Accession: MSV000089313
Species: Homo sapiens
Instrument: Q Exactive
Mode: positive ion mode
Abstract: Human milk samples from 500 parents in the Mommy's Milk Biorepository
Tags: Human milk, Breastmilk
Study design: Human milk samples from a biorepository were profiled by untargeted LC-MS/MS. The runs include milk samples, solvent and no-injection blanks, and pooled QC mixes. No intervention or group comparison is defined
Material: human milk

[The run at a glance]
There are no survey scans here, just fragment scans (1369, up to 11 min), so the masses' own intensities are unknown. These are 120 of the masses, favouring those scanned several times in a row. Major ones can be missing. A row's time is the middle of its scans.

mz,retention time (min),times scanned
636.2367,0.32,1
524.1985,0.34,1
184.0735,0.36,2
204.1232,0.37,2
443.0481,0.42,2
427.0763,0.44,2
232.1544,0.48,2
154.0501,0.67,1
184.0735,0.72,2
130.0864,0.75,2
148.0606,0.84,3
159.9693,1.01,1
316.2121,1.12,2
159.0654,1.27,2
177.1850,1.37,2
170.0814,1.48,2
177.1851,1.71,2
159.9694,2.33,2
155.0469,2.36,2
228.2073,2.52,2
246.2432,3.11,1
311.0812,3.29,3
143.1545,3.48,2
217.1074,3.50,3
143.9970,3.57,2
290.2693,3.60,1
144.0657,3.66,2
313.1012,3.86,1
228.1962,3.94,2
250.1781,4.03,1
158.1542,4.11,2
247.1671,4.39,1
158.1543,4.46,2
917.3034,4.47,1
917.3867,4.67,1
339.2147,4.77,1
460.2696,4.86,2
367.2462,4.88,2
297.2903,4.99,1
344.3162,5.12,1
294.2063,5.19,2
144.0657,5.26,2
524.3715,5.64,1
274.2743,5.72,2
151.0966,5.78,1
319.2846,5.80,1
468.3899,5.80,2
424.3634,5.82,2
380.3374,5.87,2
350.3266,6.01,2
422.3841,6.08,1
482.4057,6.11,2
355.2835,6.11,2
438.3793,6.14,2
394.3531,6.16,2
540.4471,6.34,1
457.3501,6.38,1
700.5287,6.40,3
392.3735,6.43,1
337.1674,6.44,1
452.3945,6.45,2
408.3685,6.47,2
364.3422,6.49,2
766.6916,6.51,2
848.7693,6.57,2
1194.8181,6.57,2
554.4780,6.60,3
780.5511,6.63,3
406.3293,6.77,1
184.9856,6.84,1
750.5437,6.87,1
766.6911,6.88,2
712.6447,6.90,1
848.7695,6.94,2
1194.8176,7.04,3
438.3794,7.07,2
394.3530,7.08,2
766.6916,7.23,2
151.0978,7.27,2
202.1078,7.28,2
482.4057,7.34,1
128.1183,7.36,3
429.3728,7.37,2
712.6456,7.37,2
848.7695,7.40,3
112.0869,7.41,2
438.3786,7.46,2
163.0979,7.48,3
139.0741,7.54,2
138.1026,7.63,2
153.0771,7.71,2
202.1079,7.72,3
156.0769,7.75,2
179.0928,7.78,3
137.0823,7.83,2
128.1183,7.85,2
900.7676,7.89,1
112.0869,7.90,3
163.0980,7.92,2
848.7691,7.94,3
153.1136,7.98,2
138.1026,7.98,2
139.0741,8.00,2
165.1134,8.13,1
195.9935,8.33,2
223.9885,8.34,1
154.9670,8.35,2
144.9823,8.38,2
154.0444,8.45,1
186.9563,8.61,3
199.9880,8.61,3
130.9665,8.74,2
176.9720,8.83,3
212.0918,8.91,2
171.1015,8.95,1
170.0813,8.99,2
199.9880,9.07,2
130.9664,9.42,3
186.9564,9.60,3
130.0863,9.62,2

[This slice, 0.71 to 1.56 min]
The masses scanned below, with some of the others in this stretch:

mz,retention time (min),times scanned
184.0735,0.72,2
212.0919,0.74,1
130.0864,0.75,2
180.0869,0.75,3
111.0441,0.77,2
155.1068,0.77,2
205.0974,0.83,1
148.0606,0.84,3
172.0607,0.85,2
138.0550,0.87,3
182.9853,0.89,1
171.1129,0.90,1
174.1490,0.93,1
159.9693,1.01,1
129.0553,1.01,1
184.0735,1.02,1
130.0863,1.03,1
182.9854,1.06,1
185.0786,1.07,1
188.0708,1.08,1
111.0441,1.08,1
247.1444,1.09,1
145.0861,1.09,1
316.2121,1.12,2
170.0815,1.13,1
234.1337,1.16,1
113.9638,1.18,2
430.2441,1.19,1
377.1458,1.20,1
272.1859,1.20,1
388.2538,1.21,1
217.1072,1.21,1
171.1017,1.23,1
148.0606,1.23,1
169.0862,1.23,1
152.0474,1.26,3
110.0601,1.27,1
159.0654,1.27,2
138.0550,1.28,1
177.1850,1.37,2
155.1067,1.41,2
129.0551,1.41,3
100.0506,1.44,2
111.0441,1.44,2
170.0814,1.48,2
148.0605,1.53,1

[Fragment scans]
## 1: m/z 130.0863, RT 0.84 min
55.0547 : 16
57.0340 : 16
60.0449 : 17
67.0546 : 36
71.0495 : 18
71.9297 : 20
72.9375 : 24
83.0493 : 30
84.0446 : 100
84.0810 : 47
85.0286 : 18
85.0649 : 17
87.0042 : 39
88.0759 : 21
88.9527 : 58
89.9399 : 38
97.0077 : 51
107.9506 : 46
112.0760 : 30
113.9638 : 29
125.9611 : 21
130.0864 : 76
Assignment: Ion C6H12NO2+, likely [M+H]+ of C6H11NO2; structure open.
Assigned peaks: 130.0864 C6H12NO2+ precursor | 112.0760 C6H10NO+ loss of H2O | 88.0759 C4H10NO+ loss of C2H2O | 85.0649 C5H9O+ loss of CH3NO | 85.0286 C4H5O2+ loss of C2H7N | 84.0810 C5H10N+ loss of CH2O2 | 84.0446 C4H6NO+ loss of C2H6O | 83.0493 C5H7O+ loss of CH5NO | 71.0495 C4H7O+ loss of C2H5NO | 67.0546 C5H7+ loss of CH5NO2 | 60.0449 C2H6NO+ loss of C4H6O | 57.0340 C3H5O+ loss of C3H7NO | 55.0547 C4H7+ loss of C2H5NO2

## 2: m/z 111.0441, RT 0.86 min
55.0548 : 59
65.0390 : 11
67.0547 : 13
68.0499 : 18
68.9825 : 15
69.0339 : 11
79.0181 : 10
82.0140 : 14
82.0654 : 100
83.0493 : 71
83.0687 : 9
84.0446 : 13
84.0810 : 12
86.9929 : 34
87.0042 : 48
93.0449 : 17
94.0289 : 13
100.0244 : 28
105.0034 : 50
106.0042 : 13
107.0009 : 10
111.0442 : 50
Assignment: Precursor loses CO to 83.0493, C2H2O to 69.0339, CO2 to 67.0547, CH2O2 to 65.0390. Fragments with one fitting formula: 83.0493 C5H7O+, 79.0181 C5H3O+, 69.0339 C4H5O+, 67.0547 C5H7+, 65.0390 C5H5+.

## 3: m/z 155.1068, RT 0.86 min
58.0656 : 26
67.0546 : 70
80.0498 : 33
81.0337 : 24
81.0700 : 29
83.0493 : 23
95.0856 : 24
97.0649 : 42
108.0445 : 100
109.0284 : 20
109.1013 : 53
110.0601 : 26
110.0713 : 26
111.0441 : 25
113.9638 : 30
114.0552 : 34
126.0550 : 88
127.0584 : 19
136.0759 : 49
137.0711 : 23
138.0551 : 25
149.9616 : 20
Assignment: Ion C9H15O2+, likely [M+H]+ of C9H14O2; structure open.

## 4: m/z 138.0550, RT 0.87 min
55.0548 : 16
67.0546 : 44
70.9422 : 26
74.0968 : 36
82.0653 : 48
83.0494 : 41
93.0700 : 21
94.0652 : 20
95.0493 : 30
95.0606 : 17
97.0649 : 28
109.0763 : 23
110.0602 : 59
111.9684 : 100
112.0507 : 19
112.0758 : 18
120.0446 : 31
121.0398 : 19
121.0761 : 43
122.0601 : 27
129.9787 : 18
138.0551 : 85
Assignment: Composition C7H8NO2+; not identified further.

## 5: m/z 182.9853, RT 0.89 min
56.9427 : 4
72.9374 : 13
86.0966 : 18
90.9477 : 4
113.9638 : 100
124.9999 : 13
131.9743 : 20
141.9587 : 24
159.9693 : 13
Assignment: Likely inorganic or metal-containing ion.

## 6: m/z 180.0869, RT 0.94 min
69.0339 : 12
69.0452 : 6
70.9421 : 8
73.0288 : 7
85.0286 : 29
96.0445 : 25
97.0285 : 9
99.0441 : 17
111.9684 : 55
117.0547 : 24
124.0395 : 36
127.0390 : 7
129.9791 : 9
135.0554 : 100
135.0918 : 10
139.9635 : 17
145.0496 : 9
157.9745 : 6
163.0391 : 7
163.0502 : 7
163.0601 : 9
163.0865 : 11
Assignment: Composition C6H14NO5+; not identified further. Much of the strong signal is not assigned to this ion.

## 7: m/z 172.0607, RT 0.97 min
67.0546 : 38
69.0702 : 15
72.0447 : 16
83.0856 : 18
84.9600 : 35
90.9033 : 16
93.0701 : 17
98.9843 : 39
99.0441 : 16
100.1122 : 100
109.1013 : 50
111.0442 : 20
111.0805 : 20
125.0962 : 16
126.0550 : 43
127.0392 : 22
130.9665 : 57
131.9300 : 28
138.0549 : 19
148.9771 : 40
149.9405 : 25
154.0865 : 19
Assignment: Composition C7H10NO4+; not identified further. This scan alone may not settle the call. Much of the strong signal is not assigned to this ion.

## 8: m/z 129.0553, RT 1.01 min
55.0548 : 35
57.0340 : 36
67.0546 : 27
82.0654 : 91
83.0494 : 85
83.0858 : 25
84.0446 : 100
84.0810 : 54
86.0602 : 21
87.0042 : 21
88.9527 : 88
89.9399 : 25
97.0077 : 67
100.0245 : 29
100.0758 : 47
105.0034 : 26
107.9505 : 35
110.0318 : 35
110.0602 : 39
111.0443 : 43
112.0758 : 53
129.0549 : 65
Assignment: Precursor loses H2O to 111.0443, CH2O2 to 83.0494, C2H2O3 to 55.0548. Fragments with one fitting formula: 111.0443 C6H7O2+, 84.0446 C4H6NO+, 83.0494 C5H7O+, 67.0546 C5H7+. Commonly read as 84.0446 (glutamate or glutamine fragment), though other structures fit.

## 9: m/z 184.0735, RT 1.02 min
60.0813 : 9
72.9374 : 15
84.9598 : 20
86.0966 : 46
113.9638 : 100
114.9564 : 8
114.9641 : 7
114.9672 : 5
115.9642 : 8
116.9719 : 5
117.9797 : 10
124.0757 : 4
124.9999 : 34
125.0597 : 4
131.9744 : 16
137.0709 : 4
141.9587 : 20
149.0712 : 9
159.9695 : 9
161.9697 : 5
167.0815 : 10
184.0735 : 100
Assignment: Composition C5H15NO4P+; not identified further. Much of the strong signal is not assigned to this ion.

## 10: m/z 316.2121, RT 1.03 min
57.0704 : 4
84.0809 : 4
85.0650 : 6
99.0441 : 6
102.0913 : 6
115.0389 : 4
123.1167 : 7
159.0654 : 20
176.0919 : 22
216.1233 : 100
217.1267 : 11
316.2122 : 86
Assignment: [M+H]+ of C16H29NO5; best candidate, uncertain: COC(=O)CCC(=O)OCCN1C(C)(C)CC(O)CC1(C)C.
Candidates for C16H29NO5 [M+H]+, with the chance of each: COC(=O)CCC(=O)OCCN1C(C)(C)CC(O)CC1(C)C: 0.65 | C=C(CC(=O)OC)OOCCN1C(C)(C)CC(O)CC1(C)C: 0.06 | COC(=O)CCC(=O)OCCN1C(C)(C)CCC(O)C1(C)C: 0.03 | not listed: 0.26
Assigned peaks: 316.2122 C16H30NO5+ precursor | 216.1233 C10H18NO4+ loss of C6H12O | 176.0919 C7H14NO4+ loss of C9H16O | 159.0654 C7H11O4+ loss of C9H19NO | 123.1167 C9H15+ loss of C7H15NO5 | 115.0389 C5H7O3+ | 102.0913 C5H12NO+ | 99.0441 C5H7O2+ | 85.0650 C5H9O+ | 84.0809 C5H10N+ | 57.0704 C4H9+

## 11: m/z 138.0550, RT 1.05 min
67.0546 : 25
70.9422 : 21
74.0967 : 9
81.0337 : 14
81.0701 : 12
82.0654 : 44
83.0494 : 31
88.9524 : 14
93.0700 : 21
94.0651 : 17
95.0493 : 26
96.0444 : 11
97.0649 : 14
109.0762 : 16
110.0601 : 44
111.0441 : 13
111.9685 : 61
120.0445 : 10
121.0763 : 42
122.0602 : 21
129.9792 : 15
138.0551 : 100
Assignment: Composition C7H8NO2+; not identified further.

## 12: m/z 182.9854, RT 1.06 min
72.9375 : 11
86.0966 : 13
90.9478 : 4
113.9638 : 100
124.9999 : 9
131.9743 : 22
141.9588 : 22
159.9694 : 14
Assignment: Likely inorganic or metal-containing ion.

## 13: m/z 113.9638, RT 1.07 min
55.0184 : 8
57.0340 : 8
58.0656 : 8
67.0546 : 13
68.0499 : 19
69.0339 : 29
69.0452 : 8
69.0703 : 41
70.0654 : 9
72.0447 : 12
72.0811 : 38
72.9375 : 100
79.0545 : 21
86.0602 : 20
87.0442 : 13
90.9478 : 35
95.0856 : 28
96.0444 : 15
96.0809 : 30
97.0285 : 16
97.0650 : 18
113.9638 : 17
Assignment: Probably not a sample metabolite as such: iron adduct ion, FeC2H4NO+. This scan alone may not settle the call.

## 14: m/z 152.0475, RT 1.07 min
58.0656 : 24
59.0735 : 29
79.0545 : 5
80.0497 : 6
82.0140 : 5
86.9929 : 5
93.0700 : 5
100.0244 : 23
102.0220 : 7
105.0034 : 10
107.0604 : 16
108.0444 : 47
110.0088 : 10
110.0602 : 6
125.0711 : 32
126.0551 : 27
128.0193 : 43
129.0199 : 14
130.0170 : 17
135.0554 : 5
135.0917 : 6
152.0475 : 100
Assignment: Best ion formula, uncertain: C6H11KNO+. This ion alone may not settle the call. Much of the strong signal is not assigned to this ion.

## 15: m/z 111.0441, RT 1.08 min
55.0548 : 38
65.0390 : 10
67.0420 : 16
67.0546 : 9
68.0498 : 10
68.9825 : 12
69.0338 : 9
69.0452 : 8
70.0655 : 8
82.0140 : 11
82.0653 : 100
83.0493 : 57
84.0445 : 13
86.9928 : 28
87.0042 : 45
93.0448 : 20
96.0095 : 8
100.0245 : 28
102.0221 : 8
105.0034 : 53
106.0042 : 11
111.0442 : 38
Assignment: Ion C6H7O2+, likely [M+H]+ of C6H6O2; structure open.

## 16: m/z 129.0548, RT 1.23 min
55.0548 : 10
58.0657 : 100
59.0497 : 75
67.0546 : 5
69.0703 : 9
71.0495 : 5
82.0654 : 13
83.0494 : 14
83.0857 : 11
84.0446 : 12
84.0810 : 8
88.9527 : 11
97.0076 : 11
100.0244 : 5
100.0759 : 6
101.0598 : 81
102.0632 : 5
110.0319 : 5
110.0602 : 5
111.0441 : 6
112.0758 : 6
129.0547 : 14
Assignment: Ion C6H9O3+, likely [M+H]+ of C6H8O3; structure open.
Candidates, with the chance of each: Sotolon, CC1=C(O)C(=O)OC1C as [M+H]+: 0.05 | 5-hydroxy-3,4-dimethyl-3H-furan-2-one, CC1=C(O)OC(=O)C1C as [M+H]+: 0.05 | 3-hydroxy-2,4-dimethyl-2H-furan-5-one, CC1=C(O)C(C)OC1=O as [M+H]+: 0.05 | 5-hydroxy-4,5-dimethylfuran-2-one, CC1=CC(=O)OC1(C)O as [M+H]+: 0.05 | adipic acid, O=C(O)CCCCC(=O)O as [M+H-H2O]+: 0.04 | not listed: 0.76
Assigned peaks: 129.0547 C6H9O3+ precursor | 111.0441 C6H7O2+ loss of H2O | 101.0598 C5H9O2+ loss of CO | 83.0494 C5H7O+ loss of CH2O2 | 71.0495 C4H7O+ loss of C2H2O2 | 67.0546 C5H7+ loss of CH2O3 | 59.0497 C3H7O+ loss of C3H2O2 | 55.0548 C4H7+ loss of C2H2O3

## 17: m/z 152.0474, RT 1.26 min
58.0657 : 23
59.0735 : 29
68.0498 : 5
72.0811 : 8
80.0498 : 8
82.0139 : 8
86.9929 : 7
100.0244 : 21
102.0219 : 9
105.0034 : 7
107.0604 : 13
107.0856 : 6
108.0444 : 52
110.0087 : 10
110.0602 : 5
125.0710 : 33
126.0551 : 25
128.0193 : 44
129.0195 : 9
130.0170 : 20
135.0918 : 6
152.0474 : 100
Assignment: Best ion formula, uncertain: C6H11KNO+. This ion alone may not settle the call. Much of the strong signal is not assigned to this ion.

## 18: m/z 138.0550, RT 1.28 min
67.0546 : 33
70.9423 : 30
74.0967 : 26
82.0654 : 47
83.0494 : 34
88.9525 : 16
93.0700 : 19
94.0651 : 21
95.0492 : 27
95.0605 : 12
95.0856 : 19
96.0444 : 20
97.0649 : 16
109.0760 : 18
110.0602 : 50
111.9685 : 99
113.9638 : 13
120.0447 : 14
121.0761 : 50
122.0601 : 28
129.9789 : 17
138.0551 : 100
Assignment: Composition C7H8NO2+; not identified further.

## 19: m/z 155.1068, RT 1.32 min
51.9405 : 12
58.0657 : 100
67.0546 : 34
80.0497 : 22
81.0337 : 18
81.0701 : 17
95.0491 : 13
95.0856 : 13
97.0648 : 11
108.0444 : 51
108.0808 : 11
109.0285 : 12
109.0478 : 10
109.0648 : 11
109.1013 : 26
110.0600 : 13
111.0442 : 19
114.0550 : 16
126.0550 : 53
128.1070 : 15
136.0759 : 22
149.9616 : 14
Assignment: Ion C9H15O2+, likely [M+H]+ of C9H14O2; structure open. Much of the strong signal is not assigned to this ion.

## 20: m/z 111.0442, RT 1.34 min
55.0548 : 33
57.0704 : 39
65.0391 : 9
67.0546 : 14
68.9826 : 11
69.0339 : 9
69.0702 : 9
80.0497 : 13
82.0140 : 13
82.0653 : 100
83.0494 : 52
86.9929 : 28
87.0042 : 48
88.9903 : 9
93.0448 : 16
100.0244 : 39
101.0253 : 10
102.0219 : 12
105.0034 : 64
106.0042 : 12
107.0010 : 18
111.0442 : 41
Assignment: Ion C6H7O2+, likely [M+H]+ of C6H6O2; structure open.

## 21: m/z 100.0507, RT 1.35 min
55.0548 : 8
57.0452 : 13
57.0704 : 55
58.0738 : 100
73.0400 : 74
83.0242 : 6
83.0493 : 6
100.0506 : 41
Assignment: Ion C3H6N3O+, likely [M+H]+ of C3H5N3O; structure open. Much of the strong signal is not assigned to this ion.

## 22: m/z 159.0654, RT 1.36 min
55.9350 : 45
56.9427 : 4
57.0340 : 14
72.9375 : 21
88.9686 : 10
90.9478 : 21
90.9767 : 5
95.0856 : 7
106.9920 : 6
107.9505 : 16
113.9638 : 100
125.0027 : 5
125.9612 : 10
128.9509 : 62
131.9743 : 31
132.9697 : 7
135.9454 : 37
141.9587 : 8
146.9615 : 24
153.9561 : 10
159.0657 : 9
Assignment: Best ion formula, uncertain: C7H11O4+. May be an in-source fragment. Much of the strong signal is not assigned to this ion.

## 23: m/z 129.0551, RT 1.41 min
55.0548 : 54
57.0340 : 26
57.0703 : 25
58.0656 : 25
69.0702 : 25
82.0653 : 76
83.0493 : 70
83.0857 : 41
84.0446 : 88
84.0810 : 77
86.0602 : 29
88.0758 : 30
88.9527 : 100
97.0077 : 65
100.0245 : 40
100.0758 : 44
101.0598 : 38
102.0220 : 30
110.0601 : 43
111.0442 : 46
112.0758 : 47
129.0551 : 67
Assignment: Precursor loses H2O to 111.0442, CO to 101.0598, CH2O2 to 83.0493, C2H2O3 to 55.0548. Fragments with one fitting formula: 111.0442 C6H7O2+, 101.0598 C5H9O2+, 84.0446 C4H6NO+, 83.0493 C5H7O+, 69.0702 C5H9+, 57.0703 C4H9+, 57.0340 C3H5O+. Commonly read as 84.0446 (glutamate or glutamine fragment), though other structures fit.

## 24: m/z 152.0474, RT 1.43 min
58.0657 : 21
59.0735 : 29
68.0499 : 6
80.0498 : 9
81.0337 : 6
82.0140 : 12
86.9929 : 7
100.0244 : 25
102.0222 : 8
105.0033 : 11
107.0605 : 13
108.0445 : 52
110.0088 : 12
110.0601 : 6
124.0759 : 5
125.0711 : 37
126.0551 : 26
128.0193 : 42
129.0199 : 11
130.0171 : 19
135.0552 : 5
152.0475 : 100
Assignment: Best ion formula, uncertain: C6H11KNO+. This ion alone may not settle the call. Much of the strong signal is not assigned to this ion.

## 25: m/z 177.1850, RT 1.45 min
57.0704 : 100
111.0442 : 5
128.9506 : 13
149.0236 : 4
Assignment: Best ion formula, uncertain: C10H25O2+.
Assigned peaks: 57.0704 C4H9+

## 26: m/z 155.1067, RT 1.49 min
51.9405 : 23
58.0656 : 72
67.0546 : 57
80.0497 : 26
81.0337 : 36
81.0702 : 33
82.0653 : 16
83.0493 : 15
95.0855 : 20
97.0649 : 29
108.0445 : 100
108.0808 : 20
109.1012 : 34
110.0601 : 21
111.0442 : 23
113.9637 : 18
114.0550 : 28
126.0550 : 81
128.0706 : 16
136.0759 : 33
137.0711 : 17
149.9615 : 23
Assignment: Ion C9H15O2+, likely [M+H]+ of C9H14O2; structure open. Much of the strong signal is not assigned to this ion.

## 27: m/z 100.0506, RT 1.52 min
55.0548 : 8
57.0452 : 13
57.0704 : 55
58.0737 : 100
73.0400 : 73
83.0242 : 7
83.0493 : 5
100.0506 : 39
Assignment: Ion C3H6N3O+, likely [M+H]+ of C3H5N3O; structure open. Much of the strong signal is not assigned to this ion.

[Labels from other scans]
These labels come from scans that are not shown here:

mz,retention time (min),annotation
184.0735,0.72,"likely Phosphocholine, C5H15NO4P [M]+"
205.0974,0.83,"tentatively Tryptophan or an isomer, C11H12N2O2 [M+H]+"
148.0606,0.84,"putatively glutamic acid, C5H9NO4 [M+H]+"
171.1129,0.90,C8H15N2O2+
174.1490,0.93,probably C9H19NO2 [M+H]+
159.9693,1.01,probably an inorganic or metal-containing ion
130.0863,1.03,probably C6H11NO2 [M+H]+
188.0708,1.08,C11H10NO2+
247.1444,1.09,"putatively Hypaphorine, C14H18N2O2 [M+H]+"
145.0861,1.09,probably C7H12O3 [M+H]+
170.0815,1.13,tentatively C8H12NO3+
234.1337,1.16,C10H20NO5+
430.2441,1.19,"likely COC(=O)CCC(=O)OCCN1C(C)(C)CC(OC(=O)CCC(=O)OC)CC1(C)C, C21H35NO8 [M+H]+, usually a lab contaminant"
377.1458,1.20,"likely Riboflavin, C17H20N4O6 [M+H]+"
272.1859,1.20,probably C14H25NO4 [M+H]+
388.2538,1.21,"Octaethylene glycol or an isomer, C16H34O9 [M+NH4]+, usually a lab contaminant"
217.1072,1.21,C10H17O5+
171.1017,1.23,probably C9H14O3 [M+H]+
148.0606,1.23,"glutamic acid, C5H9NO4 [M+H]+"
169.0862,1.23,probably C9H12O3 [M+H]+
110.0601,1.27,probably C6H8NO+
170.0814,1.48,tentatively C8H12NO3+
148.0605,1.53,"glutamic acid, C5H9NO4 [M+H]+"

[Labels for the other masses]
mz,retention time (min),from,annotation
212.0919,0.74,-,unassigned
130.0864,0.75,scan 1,probably C6H11NO2 [M+H]+
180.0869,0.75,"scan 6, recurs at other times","probably C6H14NO5+ (the spectrum may be mixed) (perhaps background, or a peak's tail)"
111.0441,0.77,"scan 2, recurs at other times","unassigned (perhaps background, or a peak's tail)"
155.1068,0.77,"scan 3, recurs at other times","probably C9H14O2 [M+H]+ (perhaps background, or a peak's tail)"
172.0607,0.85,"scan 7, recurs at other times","probably C7H10NO4+ (the spectrum may be mixed) (perhaps background, or a peak's tail)"
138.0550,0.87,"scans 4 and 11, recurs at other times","probably C7H8NO2+ (perhaps background, or a peak's tail)"
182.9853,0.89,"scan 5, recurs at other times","probably an inorganic or metal-containing ion (perhaps background, or a peak's tail)"
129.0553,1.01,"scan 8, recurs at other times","unassigned (perhaps background, or a peak's tail)"
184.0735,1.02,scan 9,probably C5H15NO4P+ (the spectrum may be mixed)
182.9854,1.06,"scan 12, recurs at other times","probably an inorganic or metal-containing ion (perhaps background, or a peak's tail)"
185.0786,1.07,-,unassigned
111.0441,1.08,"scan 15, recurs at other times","probably C6H6O2 [M+H]+ (perhaps background, or a peak's tail)"
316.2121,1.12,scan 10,"tentatively COC(=O)CCC(=O)OCCN1C(C)(C)CC(O)CC1(C)C, C16H29NO5 [M+H]+, usually a lab contaminant"
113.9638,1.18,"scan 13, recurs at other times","probably an iron adduct ion (perhaps background, or a peak's tail)"
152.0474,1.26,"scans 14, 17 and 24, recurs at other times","tentatively C6H11KNO+ (the spectrum may be mixed) (perhaps background, or a peak's tail)"
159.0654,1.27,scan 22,tentatively C7H11O4+ (the spectrum may be mixed)
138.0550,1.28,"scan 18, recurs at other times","probably C7H8NO2+ (perhaps background, or a peak's tail)"
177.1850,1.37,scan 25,tentatively C10H25O2+
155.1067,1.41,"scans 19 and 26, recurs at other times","probably C9H14O2 [M+H]+ (the spectrum may be mixed) (perhaps background, or a peak's tail)"
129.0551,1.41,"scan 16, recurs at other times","probably C6H8O3 [M+H]+ (perhaps background, or a peak's tail)"
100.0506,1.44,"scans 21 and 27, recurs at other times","probably C3H5N3O [M+H]+ (the spectrum may be mixed) (perhaps background, or a peak's tail)"
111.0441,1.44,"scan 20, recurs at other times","probably C6H6O2 [M+H]+ (perhaps background, or a peak's tail)"